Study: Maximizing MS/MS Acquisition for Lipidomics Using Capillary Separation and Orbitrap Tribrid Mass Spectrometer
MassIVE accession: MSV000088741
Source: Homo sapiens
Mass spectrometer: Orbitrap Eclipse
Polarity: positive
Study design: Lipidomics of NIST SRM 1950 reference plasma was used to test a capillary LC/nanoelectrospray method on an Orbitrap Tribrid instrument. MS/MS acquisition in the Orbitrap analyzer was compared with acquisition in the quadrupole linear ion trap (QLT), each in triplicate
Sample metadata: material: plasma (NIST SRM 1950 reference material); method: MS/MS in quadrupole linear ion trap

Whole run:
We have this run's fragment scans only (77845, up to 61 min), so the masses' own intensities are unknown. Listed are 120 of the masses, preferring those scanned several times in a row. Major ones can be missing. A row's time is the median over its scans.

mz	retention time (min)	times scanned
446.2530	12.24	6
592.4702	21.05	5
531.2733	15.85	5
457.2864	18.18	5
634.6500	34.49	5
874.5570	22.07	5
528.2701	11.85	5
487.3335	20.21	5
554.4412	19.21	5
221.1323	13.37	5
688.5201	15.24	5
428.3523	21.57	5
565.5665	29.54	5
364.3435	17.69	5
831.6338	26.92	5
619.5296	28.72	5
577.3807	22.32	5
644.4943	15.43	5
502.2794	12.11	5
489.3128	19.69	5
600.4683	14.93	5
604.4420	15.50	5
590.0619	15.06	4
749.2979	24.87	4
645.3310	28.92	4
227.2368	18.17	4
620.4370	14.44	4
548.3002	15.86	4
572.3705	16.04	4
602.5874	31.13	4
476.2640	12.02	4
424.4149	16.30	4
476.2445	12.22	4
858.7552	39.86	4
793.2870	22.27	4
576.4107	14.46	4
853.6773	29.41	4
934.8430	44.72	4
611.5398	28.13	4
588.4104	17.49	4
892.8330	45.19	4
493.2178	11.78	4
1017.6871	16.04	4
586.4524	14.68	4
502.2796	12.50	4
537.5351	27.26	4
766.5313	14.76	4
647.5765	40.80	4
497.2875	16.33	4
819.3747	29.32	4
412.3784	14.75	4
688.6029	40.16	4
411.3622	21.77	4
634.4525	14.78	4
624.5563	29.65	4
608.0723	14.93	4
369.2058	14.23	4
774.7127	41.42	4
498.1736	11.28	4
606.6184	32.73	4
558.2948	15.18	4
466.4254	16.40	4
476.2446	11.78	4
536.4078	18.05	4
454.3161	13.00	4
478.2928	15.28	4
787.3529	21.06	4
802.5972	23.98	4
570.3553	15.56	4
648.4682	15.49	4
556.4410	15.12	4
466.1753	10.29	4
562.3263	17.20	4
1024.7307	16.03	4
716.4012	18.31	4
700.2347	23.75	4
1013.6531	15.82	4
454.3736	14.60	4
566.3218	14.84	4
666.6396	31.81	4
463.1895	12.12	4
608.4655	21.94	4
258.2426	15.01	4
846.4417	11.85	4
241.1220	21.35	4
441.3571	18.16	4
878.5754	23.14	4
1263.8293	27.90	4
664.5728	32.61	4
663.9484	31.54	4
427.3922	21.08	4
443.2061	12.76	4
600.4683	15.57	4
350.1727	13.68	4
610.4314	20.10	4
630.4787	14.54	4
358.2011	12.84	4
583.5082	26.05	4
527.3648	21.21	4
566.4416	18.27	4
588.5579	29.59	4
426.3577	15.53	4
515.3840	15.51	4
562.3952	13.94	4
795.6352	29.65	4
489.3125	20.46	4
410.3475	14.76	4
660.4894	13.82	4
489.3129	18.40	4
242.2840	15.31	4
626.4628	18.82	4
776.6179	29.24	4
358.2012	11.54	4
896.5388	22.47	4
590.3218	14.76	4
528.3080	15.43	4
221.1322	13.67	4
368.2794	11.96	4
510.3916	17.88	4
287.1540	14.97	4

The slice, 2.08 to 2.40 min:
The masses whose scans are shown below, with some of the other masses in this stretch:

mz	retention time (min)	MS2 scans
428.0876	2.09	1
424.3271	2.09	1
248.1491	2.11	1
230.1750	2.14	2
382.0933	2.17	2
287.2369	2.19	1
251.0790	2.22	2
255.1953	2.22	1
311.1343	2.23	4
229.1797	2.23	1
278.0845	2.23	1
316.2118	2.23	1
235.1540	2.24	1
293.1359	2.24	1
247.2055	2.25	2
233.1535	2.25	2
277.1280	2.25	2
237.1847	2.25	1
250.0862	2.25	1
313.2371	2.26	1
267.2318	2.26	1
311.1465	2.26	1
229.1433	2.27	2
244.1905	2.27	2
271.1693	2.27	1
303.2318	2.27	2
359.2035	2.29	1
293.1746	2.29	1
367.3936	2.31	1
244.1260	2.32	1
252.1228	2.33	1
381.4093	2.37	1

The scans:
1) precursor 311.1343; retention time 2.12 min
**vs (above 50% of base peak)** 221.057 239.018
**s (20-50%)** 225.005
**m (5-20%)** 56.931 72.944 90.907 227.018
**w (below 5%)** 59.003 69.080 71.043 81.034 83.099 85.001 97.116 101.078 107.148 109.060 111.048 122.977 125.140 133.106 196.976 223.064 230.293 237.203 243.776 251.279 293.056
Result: Likely siloxane background ion. This scan alone may not settle the call.

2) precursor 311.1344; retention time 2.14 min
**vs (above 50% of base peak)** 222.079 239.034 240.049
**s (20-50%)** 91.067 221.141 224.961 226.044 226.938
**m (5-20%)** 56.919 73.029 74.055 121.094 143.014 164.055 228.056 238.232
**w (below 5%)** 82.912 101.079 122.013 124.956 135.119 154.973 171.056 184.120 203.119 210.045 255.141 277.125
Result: Likely siloxane background ion. This scan alone may not settle the call.

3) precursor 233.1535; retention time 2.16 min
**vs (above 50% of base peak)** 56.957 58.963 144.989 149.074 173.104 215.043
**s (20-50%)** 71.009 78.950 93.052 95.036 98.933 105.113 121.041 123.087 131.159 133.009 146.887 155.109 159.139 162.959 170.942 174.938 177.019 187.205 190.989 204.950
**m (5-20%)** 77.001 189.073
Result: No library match. No confident formula.

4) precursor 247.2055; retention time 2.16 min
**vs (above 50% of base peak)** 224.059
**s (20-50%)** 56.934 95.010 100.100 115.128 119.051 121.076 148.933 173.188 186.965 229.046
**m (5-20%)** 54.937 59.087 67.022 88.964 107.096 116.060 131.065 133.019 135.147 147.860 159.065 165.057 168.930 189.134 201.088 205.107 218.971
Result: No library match. No confident formula.

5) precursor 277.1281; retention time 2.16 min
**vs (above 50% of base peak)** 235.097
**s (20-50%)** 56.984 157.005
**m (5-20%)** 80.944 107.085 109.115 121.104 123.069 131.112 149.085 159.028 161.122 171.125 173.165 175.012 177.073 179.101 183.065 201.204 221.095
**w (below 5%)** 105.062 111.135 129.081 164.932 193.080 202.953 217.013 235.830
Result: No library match. No confident formula.

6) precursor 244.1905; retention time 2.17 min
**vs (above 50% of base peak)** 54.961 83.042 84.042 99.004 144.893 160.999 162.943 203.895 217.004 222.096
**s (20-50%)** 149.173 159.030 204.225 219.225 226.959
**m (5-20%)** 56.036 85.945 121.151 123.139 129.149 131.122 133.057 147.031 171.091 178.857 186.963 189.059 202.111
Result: Ion formula probably C13H26NO3+. Much of the strong signal is not assigned to this ion.

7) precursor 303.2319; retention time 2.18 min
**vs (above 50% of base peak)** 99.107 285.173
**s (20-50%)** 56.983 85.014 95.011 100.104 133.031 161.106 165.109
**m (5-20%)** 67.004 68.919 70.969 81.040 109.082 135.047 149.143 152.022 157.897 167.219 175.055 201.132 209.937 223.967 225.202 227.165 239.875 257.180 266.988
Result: The ion is C20H31O2+. This scan alone may not settle the call. Much of the strong signal is not assigned to this ion.

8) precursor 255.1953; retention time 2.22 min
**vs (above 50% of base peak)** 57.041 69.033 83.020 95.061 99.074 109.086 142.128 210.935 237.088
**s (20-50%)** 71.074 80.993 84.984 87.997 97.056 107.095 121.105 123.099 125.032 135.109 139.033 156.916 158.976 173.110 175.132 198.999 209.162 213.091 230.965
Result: Ion formula probably C15H27O3+. Much of the strong signal is not assigned to this ion.

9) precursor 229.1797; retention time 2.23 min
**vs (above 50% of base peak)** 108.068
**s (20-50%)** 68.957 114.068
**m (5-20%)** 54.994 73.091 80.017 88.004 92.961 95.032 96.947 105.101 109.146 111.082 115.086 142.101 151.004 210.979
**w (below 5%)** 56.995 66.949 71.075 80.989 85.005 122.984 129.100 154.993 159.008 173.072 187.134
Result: Ion formula probably C13H25O3+. This scan alone may not settle the call.

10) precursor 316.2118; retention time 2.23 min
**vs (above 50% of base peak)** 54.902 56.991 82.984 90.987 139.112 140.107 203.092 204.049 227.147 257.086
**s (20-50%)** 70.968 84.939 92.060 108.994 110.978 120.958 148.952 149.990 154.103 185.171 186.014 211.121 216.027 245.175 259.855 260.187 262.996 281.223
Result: Ion formula probably C16H30NO5+. Much of the strong signal is not assigned to this ion.

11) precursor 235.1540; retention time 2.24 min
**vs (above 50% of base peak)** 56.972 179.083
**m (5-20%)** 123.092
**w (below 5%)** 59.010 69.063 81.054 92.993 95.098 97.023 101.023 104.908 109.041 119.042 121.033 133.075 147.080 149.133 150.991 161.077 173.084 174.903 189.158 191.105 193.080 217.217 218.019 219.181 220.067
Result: The ion is C11H23O5+. This scan alone may not settle the call.

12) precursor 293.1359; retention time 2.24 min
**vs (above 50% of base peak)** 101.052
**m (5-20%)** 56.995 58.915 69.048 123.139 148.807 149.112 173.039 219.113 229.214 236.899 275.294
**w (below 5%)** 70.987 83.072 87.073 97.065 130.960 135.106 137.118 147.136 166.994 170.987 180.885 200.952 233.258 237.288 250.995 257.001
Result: Ion formula probably C14H22NaO5+. This ion alone may not settle the call. Much of the strong signal is not assigned to this ion.

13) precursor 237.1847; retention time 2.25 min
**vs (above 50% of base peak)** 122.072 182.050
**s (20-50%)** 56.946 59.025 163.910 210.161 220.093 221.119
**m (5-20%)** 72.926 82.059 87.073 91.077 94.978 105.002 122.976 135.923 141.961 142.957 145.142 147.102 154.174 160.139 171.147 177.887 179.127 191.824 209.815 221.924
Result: Ion formula probably C15H25O2+. Much of the strong signal is not assigned to this ion.

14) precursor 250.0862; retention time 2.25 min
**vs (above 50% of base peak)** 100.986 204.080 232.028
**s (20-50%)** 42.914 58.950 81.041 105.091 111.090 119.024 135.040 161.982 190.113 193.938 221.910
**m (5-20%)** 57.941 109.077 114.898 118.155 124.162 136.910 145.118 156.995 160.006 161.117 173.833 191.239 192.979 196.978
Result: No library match. No confident formula. Mass differences fit CH2O2 to 204.080.

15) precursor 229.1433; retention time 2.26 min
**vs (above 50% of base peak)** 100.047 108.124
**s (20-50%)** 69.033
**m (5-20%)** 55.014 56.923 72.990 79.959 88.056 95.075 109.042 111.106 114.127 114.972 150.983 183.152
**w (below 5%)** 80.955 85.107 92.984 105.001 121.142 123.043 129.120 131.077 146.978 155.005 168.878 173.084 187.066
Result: Ion formula probably C12H21O4+. This ion alone may not settle the call. Much of the strong signal is not assigned to this ion.

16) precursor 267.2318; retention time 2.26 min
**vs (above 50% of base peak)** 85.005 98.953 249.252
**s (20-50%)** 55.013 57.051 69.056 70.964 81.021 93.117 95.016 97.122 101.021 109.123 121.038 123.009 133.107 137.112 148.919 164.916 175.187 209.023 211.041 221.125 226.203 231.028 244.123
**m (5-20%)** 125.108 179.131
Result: Ion formula probably C17H31O2+. Much of the strong signal is not assigned to this ion.

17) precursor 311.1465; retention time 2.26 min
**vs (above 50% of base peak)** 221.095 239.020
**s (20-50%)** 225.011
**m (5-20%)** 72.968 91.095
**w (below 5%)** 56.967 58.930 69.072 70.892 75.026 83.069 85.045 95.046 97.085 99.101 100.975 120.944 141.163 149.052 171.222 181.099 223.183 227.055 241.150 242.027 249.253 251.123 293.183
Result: Ion formula probably C14H24NaO6+. This ion alone may not settle the call. Much of the strong signal is not assigned to this ion.

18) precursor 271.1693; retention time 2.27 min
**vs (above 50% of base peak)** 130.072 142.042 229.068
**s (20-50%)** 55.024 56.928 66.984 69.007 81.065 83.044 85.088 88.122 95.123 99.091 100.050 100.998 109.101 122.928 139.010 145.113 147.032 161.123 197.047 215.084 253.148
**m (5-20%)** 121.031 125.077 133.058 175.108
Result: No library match. No confident formula.

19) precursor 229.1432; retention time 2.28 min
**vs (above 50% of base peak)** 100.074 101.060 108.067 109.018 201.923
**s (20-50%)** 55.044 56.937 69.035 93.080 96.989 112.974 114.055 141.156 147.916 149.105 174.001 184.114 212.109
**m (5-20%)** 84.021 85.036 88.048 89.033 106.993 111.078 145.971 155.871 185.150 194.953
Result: Ion formula probably C12H21O4+. This ion alone may not settle the call. Much of the strong signal is not assigned to this ion.

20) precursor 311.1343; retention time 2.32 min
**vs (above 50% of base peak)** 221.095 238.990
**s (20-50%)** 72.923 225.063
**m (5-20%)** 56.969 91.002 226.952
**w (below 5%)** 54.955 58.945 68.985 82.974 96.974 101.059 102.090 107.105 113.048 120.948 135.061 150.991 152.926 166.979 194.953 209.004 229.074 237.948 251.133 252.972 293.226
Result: Likely siloxane background ion. This scan alone may not settle the call.

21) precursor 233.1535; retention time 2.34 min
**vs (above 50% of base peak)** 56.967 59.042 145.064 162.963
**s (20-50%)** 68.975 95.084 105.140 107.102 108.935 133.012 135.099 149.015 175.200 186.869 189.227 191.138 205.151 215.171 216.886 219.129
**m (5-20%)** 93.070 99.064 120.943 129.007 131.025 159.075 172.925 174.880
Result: Ion formula probably C15H21O2+.

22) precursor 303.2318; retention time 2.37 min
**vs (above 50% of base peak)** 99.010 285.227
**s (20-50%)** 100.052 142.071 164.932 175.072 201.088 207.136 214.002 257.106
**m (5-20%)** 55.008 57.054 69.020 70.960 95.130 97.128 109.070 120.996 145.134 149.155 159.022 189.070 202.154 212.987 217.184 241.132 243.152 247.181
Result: Ion formula probably C20H31O2+. Much of the strong signal is not assigned to this ion.

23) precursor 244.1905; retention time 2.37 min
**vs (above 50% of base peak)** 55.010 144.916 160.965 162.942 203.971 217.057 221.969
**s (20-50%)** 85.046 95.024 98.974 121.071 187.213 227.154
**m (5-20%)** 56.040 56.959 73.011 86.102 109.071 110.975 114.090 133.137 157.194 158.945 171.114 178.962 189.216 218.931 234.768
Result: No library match. No confident formula.

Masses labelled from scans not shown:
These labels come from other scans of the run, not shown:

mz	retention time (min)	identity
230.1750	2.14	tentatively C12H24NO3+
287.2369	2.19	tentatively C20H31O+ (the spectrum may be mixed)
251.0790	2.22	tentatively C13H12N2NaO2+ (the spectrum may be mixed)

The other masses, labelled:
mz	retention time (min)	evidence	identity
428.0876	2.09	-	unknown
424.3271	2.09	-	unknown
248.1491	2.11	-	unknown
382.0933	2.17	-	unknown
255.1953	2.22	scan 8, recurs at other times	tentatively C15H27O3+ (the spectrum may be mixed) (perhaps background, or a peak's tail)
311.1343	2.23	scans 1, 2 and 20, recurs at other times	probably a siloxane background ion (perhaps background, or a peak's tail)
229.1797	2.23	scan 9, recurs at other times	tentatively C13H25O3+ (perhaps background, or a peak's tail)
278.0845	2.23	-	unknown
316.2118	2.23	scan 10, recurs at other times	tentatively C16H30NO5+ (the spectrum may be mixed) (perhaps background, or a peak's tail)
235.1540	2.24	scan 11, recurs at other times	probably C11H23O5+ (perhaps background, or a peak's tail)
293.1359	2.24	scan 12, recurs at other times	tentatively C14H22NaO5+ (the spectrum may be mixed) (perhaps background, or a peak's tail)
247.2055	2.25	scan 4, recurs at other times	unknown (perhaps background, or a peak's tail)
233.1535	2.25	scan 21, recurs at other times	tentatively C15H21O2+ (perhaps background, or a peak's tail)
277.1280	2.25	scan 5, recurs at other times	unknown (perhaps background, or a peak's tail)
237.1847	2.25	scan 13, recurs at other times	tentatively C15H25O2+ (the spectrum may be mixed) (perhaps background, or a peak's tail)
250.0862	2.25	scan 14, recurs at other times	unknown (perhaps background, or a peak's tail)
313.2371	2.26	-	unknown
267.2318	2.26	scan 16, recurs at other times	tentatively C17H31O2+ (the spectrum may be mixed) (perhaps background, or a peak's tail)
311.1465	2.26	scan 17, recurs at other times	tentatively C14H24NaO6+ (the spectrum may be mixed) (perhaps background, or a peak's tail)
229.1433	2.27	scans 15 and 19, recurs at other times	tentatively C12H21O4+ (the spectrum may be mixed) (perhaps background, or a peak's tail)
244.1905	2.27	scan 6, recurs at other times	tentatively C13H26NO3+ (the spectrum may be mixed) (perhaps background, or a peak's tail)
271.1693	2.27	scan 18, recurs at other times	unknown (perhaps background, or a peak's tail)
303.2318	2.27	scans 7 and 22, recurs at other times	probably C20H31O2+ (the spectrum may be mixed) (perhaps background, or a peak's tail)
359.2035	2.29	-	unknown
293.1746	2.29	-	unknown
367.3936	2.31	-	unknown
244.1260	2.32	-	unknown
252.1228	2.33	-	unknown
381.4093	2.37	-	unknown